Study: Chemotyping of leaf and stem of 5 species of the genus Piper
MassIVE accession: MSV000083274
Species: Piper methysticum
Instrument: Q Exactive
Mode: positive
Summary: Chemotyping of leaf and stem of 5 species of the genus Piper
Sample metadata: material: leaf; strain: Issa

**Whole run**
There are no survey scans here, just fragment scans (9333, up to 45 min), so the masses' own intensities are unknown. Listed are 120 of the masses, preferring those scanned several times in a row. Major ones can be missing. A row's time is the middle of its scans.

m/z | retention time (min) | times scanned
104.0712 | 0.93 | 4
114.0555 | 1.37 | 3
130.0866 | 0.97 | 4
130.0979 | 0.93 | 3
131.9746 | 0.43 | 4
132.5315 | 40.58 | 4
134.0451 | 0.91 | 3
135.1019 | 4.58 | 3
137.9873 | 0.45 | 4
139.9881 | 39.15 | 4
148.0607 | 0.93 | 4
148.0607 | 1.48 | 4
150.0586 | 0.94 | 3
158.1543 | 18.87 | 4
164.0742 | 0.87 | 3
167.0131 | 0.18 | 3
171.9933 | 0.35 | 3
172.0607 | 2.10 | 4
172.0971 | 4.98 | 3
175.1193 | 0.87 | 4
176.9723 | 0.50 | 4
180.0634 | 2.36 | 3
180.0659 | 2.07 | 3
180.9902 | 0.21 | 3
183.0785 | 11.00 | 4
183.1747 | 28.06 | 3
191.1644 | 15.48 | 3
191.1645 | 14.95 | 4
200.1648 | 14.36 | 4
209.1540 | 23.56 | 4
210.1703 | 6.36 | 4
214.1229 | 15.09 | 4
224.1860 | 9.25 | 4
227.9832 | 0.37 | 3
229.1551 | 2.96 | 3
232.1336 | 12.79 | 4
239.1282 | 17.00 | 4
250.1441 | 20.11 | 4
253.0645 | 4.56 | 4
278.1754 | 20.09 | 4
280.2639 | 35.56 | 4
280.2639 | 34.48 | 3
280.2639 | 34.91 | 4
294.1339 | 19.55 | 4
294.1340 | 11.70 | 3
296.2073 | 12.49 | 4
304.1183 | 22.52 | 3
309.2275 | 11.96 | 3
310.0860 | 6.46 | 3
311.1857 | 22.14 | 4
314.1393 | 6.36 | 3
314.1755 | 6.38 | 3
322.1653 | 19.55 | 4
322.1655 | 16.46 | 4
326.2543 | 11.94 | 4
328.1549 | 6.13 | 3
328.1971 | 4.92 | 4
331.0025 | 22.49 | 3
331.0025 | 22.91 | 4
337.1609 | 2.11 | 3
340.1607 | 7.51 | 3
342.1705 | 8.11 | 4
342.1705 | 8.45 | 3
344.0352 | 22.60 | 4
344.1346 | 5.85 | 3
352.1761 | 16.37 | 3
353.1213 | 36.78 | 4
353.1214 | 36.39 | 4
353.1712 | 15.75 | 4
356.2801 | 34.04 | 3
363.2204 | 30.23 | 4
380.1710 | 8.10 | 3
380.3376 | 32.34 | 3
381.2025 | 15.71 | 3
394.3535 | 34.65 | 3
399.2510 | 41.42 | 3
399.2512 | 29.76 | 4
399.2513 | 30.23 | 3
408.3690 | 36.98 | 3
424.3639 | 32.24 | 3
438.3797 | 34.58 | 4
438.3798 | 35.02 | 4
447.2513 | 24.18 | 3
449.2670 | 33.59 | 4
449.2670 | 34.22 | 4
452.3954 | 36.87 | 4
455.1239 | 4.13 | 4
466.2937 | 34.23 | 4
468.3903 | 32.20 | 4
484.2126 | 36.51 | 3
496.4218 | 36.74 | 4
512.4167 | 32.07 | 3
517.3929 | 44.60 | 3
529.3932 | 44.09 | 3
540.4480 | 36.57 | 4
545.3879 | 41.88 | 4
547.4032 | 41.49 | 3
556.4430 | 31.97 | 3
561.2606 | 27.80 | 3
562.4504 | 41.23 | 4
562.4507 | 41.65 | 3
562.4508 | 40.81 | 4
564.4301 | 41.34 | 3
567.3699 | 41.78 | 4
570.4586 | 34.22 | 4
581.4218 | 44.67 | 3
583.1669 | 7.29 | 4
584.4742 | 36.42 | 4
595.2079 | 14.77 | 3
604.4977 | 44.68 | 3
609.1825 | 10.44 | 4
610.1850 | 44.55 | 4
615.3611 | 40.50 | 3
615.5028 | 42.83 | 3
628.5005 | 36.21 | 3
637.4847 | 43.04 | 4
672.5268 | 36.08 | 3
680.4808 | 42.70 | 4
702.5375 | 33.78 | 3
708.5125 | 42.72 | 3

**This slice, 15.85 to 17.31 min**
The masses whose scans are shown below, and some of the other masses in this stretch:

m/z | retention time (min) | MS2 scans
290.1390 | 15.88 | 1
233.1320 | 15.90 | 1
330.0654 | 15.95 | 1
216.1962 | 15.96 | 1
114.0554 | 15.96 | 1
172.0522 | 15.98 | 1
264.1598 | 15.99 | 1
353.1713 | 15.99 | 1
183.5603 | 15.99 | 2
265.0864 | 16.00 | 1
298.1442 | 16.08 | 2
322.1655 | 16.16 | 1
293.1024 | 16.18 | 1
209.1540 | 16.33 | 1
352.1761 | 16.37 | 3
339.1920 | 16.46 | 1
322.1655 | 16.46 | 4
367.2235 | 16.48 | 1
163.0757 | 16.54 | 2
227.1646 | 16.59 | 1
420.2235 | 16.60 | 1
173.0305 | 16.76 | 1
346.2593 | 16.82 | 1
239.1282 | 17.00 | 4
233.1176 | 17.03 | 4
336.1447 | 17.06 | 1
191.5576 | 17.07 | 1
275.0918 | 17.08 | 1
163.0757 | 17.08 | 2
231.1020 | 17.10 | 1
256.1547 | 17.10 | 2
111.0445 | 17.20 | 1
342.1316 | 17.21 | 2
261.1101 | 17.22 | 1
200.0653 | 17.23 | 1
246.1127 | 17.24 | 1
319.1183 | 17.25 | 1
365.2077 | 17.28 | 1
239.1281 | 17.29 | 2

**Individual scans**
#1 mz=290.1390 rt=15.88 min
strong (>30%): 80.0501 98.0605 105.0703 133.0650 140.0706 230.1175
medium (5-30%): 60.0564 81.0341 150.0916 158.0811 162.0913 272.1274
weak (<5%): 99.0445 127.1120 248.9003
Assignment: Ion formula C16H20NO4+; adduct and structure open.
Peak formulas, by exact mass: 80.0501 = C5H6N+ | 81.0341 = C5H5O+ | 98.0605 = C5H8NO+ | 99.0445 = C5H7O2+ | 105.0703 = C8H9+ | 133.0650 = C9H9O+ | 140.0706 = C7H10NO2+ | 150.0916 = C9H12NO+ | 158.0811 = C7H12NO3+ | 162.0913 = C10H12NO+ | 230.1175 = C14H16NO2+

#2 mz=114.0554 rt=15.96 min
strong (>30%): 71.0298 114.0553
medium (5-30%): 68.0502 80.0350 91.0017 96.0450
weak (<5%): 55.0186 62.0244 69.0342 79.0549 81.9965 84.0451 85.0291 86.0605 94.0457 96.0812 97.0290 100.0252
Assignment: Ion formula C5H8NO2+; adduct and structure open.

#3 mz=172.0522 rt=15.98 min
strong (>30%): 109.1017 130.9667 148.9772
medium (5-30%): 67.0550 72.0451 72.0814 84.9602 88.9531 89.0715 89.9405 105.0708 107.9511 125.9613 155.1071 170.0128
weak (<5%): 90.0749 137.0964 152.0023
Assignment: No annotation.

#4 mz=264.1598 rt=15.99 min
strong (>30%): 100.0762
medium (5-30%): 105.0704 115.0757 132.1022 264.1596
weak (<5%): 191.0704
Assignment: Ion formula C15H22NO3+; adduct and structure open.
Peak formulas, by exact mass: 100.0762 = C5H10NO+ | 105.0704 = C8H9+ | 115.0757 = C6H11O2+ | 132.1022 = C6H14NO2+ | 264.1596 = C15H22NO3+ (precursor)

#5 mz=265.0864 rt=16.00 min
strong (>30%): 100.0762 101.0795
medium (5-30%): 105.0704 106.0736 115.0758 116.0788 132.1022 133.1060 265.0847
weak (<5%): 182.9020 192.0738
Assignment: Fragments with one fitting formula: 132.1022 C6H14NO2+, 115.0758 C6H11O2+, 100.0762 C5H10NO+.

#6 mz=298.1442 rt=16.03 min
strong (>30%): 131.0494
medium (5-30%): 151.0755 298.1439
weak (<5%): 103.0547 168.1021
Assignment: Ion formula C18H20NO3+; adduct and structure open.
Peak formulas, by exact mass: 131.0494 = C9H7O+ | 151.0755 = C9H11O2+ | 298.1439 = C18H20NO3+ (precursor)

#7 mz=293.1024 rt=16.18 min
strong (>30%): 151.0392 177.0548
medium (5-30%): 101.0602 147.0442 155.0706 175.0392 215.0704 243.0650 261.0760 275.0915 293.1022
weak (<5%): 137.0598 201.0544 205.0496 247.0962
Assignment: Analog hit: 7,8-dihydromethysticin | COC1=CC(=O)OC(CCc2ccc3c(c2)OCO3)C1 | [M+H]+ | delta +15.9949 | +O. 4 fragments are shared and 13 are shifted. Formula C15H16O6, [M+H]+. Reads as an extra oxygen (hydroxylated or oxidized form). Treat the relationship as a lead only.
Peak formulas, by exact mass: 101.0602 = C5H9O2+ | 137.0598 = C8H9O2+ | 147.0442 = C9H7O2+ | 151.0392 = C8H7O3+ | 175.0392 = C10H7O3+ | 177.0548 = C10H9O3+ | 201.0544 = C12H9O3+ | 215.0704 = C13H11O3+ | 243.0650 = C14H11O4+ | 247.0962 = C14H15O4+ | 275.0915 = C15H15O5+ | 293.1022 = C15H17O6+ (precursor)

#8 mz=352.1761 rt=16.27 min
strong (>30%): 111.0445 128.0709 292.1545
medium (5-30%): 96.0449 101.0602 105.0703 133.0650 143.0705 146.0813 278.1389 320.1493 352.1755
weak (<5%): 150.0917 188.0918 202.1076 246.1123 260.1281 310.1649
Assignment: Ion formula C18H26NO6+; adduct and structure open.
Peak formulas, by exact mass: 96.0449 = C5H6NO+ | 101.0602 = C5H9O2+ | 105.0703 = C8H9+ | 111.0445 = C6H7O2+ | 128.0709 = C6H10NO2+ | 133.0650 = C9H9O+ | 143.0705 = C7H11O3+ | 146.0813 = C6H12NO3+ | 150.0917 = C9H12NO+ | 260.1281 = C15H18NO3+ | 278.1389 = C15H20NO4+ | 292.1545 = C16H22NO4+ | 320.1493 = C17H22NO5+ | 352.1755 = C18H26NO6+ (precursor)

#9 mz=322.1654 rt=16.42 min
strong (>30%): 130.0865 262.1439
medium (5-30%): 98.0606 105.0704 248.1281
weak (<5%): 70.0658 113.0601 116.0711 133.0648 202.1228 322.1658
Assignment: Ion formula C17H24NO5+; adduct and structure open.
Peak formulas, by exact mass: 98.0606 = C5H8NO+ | 105.0704 = C8H9+ | 130.0865 = C6H12NO2+ | 248.1281 = C14H18NO3+ | 262.1439 = C15H20NO3+ | 322.1658 = C17H24NO5+ (precursor)

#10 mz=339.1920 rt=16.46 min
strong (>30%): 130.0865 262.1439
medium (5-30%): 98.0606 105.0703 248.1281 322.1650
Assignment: Ion formula C17H27N2O5+; adduct and structure open. Likely class: Carboxylic acids and derivatives.
Peak formulas, by exact mass: 98.0606 = C5H8NO+ | 105.0703 = C8H9+ | 130.0865 = C6H12NO2+ | 248.1281 = C14H18NO3+ | 262.1439 = C15H20NO3+ | 322.1650 = C17H24NO5+

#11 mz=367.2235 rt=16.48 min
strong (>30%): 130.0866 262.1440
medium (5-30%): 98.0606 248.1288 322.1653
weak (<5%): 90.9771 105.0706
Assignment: Ion C19H31N2O5+; neutral C19H30N2O5, RDBE 6; structure open.
Peak formulas, by exact mass: 98.0606 = C5H8NO+ | 130.0866 = C6H12NO2+ | 248.1288 = C14H18NO3+ | 262.1440 = C15H20NO3+ | 322.1653 = C17H24NO5+

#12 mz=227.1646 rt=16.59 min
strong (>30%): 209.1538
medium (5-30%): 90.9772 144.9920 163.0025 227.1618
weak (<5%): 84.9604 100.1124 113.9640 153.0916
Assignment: Ion C13H23O3+, likely [M+H]+ of C13H22O3; structure open.
Peak formulas, by exact mass: 209.1538 = C13H21O2+ | 227.1618 = C13H23O3+ (precursor)

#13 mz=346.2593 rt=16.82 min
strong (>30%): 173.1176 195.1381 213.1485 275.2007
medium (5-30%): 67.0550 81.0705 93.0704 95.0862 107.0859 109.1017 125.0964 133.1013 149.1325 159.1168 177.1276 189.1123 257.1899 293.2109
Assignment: Ion C18H36NO5+, likely [M+NH4]+ of C18H32O5; structure open.
Peak formulas, by exact mass: 67.0550 = C5H7+ | 81.0705 = C6H9+ | 93.0704 = C7H9+ | 95.0862 = C7H11+ | 107.0859 = C8H11+ | 109.1017 = C8H13+ | 125.0964 = C8H13O+ | 133.1013 = C10H13+ | 149.1325 = C11H17+ | 159.1168 = C12H15+ | 173.1176 = C9H17O3+ | 177.1276 = C12H17O+ | 189.1123 = C9H17O4+ | 213.1485 = C12H21O3+ | 257.1899 = C18H25O+ | 275.2007 = C18H27O2+ | 293.2109 = C18H29O3+

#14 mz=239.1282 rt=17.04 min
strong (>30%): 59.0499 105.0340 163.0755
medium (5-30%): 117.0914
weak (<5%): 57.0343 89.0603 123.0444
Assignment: Ion C13H19O4+, likely [M+H]+ of C13H18O4; structure open.
Peak formulas, by exact mass: 59.0499 = C3H7O+ | 105.0340 = C7H5O+ | 117.0914 = C6H13O2+ | 163.0755 = C10H11O2+
Possible structures for C13H18O4 [M+H]+ (probability): 2-[2-(2-methoxyethoxy)ethoxy]-1-phenylethanone, COCCOCCOCC(=O)c1ccccc1: 0.14 | 1-(2-hydroxypropoxy)propan-2-yl benzoate, CC(O)COCC(C)OC(=O)c1ccccc1: 0.09 | not listed: 0.77

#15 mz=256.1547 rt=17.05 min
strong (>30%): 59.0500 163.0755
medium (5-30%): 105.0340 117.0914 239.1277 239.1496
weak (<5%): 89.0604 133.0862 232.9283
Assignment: Ion C13H22NO4+, likely [M+NH4]+ of C13H18O4; structure open.
Peak formulas, by exact mass: 59.0500 = C3H7O+ | 89.0604 = C4H9O2+ | 105.0340 = C7H5O+ | 117.0914 = C6H13O2+ | 133.0862 = C6H13O3+ | 163.0755 = C10H11O2+ | 239.1277 = C13H19O4+
Possible structures for C13H18O4 [M+NH4]+ (probability): 1-(2-hydroxypropoxy)propan-2-yl benzoate, CC(O)COCC(C)OC(=O)c1ccccc1: 0.13 | 1-(1-hydroxypropan-2-yloxy)propan-2-yl benzoate, CC(CO)OCC(C)OC(=O)c1ccccc1: 0.10 | 2-(2-hydroxypropoxy)propyl benzoate, CC(O)COC(C)COC(=O)c1ccccc1: 0.04 | 2-(1-hydroxypropan-2-yloxy)propyl benzoate, CC(CO)OC(C)COC(=O)c1ccccc1: 0.03 | not listed: 0.70

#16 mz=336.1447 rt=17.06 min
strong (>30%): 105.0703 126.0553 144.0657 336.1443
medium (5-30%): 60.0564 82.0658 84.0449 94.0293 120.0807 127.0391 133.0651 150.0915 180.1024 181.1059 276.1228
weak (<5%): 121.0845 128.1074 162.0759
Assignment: Ion formula C17H22NO6+; adduct and structure open.
Peak formulas, by exact mass: 82.0658 = C5H8N+ | 84.0449 = C4H6NO+ | 94.0293 = C5H4NO+ | 105.0703 = C8H9+ | 120.0807 = C8H10N+ | 126.0553 = C6H8NO2+ | 127.0391 = C6H7O3+ | 128.1074 = C7H14NO+ | 133.0651 = C9H9O+ | 144.0657 = C6H10NO3+ | 150.0915 = C9H12NO+ | 162.0759 = C6H12NO4+ | 180.1024 = C10H14NO2+ | 276.1228 = C15H18NO4+ | 336.1443 = C17H22NO6+ (precursor)

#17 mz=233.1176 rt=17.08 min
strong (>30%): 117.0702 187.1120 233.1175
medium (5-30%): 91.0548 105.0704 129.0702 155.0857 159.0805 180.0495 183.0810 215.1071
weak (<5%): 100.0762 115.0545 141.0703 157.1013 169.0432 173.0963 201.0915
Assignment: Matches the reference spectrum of Dihydrokavain. Formula C14H16O3, ion [M+H]+, structure C1C(OC)=CC(=O)OC1CCc1ccccc1.
Peak formulas, by exact mass: 91.0548 = C7H7+ benzyl/tropylium | 105.0704 = C8H9+ | 115.0545 = C9H7+ | 117.0702 = C9H9+ | 129.0702 = C10H9+ | 141.0703 = C11H9+ | 155.0857 = C12H11+ | 157.1013 = C12H13+ | 159.0805 = C11H11O+ | 173.0963 = C12H13O+ | 183.0810 = C13H11O+ | 187.1120 = C13H15O+ | 201.0915 = C13H13O2+ | 215.1071 = C14H15O2+ | 233.1175 = C14H17O3+ (precursor)

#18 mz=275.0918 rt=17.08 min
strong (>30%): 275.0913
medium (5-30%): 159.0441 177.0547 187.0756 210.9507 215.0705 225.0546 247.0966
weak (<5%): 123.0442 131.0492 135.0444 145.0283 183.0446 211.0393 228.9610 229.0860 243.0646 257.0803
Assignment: Tentatively 11-Hydroxyyangonin, COc1cc(C=Cc2ccc(OC)c(O)c2)oc(=O)c1 or a related isomer (C15H14O5, [M+H]+).
Peak formulas, by exact mass: 123.0442 = C7H7O2+ | 131.0492 = C9H7O+ | 135.0444 = C8H7O2+ | 145.0283 = C9H5O2+ | 159.0441 = C10H7O2+ | 177.0547 = C10H9O3+ | 183.0446 = C12H7O2+ | 187.0756 = C12H11O2+ | 211.0393 = C13H7O3+ | 215.0705 = C13H11O3+ | 225.0546 = C14H9O3+ | 229.0860 = C14H13O3+ | 243.0646 = C14H11O4+ | 247.0966 = C14H15O4+ | 257.0803 = C15H13O4+ | 275.0913 = C15H15O5+ (precursor)
Possible structures for C15H14O5 [M+H]+ (probability): 11-Hydroxyyangonin, COc1cc(C=Cc2ccc(OC)c(O)c2)oc(=O)c1: 0.11 | 11-Methoxynoryangonin, COc1cc(C=Cc2ccc(O)c(OC)c2)oc(=O)c1: 0.11 | not listed: 0.78

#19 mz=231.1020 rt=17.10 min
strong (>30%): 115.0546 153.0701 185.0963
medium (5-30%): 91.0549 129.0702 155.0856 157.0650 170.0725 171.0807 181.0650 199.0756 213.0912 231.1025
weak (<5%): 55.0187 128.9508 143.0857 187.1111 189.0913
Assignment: [M+H]+ of Kawain (C14H14O3); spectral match. COC1=CC(=O)OC(C=Cc2ccccc2)C1.
Peak formulas, by exact mass: 55.0187 = C3H3O+ | 91.0549 = C7H7+ benzyl/tropylium | 115.0546 = C9H7+ | 129.0702 = C10H9+ | 143.0857 = C11H11+ | 153.0701 = C12H9+ | 155.0856 = C12H11+ | 157.0650 = C11H9O+ | 171.0807 = C12H11O+ | 181.0650 = C13H9O+ | 185.0963 = C13H13O+ | 187.1111 = C13H15O+ | 189.0913 = C12H13O2+ | 199.0756 = C13H11O2+ | 213.0912 = C14H13O2+ | 231.1025 = C14H15O3+ (precursor)

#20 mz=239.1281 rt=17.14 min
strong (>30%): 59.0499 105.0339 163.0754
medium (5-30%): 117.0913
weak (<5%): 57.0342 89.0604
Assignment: Ion C13H19O4+, likely [M+H]+ of C13H18O4; structure open.
Peak formulas, by exact mass: 59.0499 = C3H7O+ | 105.0339 = C7H5O+ | 117.0913 = C6H13O2+ | 163.0754 = C10H11O2+
Possible structures for C13H18O4 [M+H]+ (probability): 2-[2-(2-methoxyethoxy)ethoxy]-1-phenylethanone, COCCOCCOCC(=O)c1ccccc1: 0.14 | 1-(2-hydroxypropoxy)propan-2-yl benzoate, CC(O)COCC(C)OC(=O)c1ccccc1: 0.09 | not listed: 0.77

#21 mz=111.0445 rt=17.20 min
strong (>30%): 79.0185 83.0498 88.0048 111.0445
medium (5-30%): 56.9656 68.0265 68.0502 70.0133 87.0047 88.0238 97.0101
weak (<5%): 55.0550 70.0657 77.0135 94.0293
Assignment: Ion formula C6H7O2+; adduct and structure open.

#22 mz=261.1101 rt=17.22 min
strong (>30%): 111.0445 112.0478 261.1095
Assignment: Ion C13H18NaO4+, likely [M+Na]+ of C13H18O4; structure open. This ion alone may not settle the call.
Peak formulas, by exact mass: 111.0445 = C6H7O2+ | 261.1095 = C13H18NaO4+ (precursor)

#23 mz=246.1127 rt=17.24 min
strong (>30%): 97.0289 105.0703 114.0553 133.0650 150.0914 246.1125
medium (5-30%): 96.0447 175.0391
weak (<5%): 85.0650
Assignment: Ion formula C14H16NO3+; adduct and structure open.
Peak formulas, by exact mass: 96.0447 = C5H6NO+ | 97.0289 = C5H5O2+ | 105.0703 = C8H9+ | 114.0553 = C5H8NO2+ | 133.0650 = C9H9O+ | 150.0914 = C9H12NO+ | 175.0391 = C10H7O3+ | 246.1125 = C14H16NO3+ (precursor)

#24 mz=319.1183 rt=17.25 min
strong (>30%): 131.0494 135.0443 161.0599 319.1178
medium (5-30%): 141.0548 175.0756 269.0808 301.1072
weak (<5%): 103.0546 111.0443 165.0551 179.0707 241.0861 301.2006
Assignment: Level 3: related to the [M+H]+ ion of 7,8-dihydromethysticin, COC1=CC(=O)OC(CCc2ccc3c(c2)OCO3)C1, with +C2H2O (+42.0106 Da). 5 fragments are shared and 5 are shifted. Likely C17H18O6, observed as [M+H]+. Treat the relationship as a lead only.
Peak formulas, by exact mass: 103.0546 = C8H7+ | 131.0494 = C9H7O+ | 135.0443 = C8H7O2+ | 161.0599 = C10H9O2+ | 165.0551 = C9H9O3+ | 179.0707 = C10H11O3+ | 241.0861 = C15H13O3+ | 269.0808 = C16H13O4+ | 301.1072 = C17H17O5+ | 319.1178 = C17H19O6+ (precursor)

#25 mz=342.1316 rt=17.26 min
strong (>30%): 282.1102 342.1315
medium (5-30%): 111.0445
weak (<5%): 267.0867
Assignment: Tentative composition C17H21NNaO5+.
Peak formulas, by exact mass: 111.0445 = C6H7O2+ | 282.1102 = C15H17NNaO3+ | 342.1315 = C17H21NNaO5+ (precursor)

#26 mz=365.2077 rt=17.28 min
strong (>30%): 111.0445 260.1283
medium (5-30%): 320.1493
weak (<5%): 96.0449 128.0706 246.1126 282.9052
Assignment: Ion C19H29N2O5+; neutral C19H28N2O5, RDBE 7; structure open.
Peak formulas, by exact mass: 111.0445 = C6H7O2+ | 260.1283 = C15H18NO3+ | 320.1493 = C17H22NO5+

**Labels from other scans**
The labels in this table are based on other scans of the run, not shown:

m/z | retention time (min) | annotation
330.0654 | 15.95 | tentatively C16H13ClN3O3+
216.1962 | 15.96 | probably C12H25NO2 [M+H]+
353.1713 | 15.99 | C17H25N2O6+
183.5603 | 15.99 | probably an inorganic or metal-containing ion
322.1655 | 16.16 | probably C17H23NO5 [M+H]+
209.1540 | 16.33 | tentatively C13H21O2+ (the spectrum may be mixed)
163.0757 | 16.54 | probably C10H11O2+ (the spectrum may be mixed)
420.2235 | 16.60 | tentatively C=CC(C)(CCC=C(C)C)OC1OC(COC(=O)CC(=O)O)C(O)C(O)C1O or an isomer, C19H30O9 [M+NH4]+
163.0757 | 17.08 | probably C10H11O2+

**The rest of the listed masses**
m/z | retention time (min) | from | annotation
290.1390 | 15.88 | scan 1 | C16H20NO4+
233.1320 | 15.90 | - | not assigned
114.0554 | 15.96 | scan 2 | probably C5H8NO2+
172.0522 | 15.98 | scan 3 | not assigned
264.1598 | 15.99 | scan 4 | C15H22NO3+
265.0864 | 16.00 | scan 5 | not assigned
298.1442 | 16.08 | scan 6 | C18H20NO3+
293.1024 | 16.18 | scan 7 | probably C15H16O6 [M+H]+
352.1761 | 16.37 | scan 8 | C18H26NO6+
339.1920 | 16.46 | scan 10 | C17H27N2O5+
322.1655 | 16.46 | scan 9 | C17H24NO5+
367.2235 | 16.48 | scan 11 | C19H31N2O5+
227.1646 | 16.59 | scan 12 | probably C13H22O3 [M+H]+
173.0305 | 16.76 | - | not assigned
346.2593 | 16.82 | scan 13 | probably C18H32O5 [M+NH4]+
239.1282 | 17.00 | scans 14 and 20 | probably C13H18O4 [M+H]+
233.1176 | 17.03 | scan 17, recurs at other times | putatively Dihydrokavain, C14H16O3 [M+H]+ (perhaps background, or a peak's tail)
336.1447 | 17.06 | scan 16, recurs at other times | C17H22NO6+ (perhaps background, or a peak's tail)
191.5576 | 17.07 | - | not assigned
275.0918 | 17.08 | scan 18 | tentatively 11-Hydroxyyangonin or an isomer, C15H14O5 [M+H]+
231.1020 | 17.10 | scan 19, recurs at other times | putatively Kawain, C14H14O3 [M+H]+ (perhaps background, or a peak's tail)
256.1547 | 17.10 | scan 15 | probably C13H18O4 [M+NH4]+
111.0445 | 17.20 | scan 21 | probably C6H7O2+
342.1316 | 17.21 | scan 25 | tentatively C17H21NNaO5+
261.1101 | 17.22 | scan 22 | probably C13H18O4 [M+Na]+
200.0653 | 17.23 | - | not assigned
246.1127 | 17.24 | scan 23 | C14H16NO3+
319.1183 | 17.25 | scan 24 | probably C17H18O6 [M+H]+
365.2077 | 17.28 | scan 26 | C19H29N2O5+
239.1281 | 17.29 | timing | probably [M+H]+ of the molecule that gives 261.1101 (C13H18O4)

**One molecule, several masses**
- At 17.22 min, 2 masses probably come from one molecule, C13H18O4: 261.1101 [M+Na]+ and 239.1281 [M+H]+.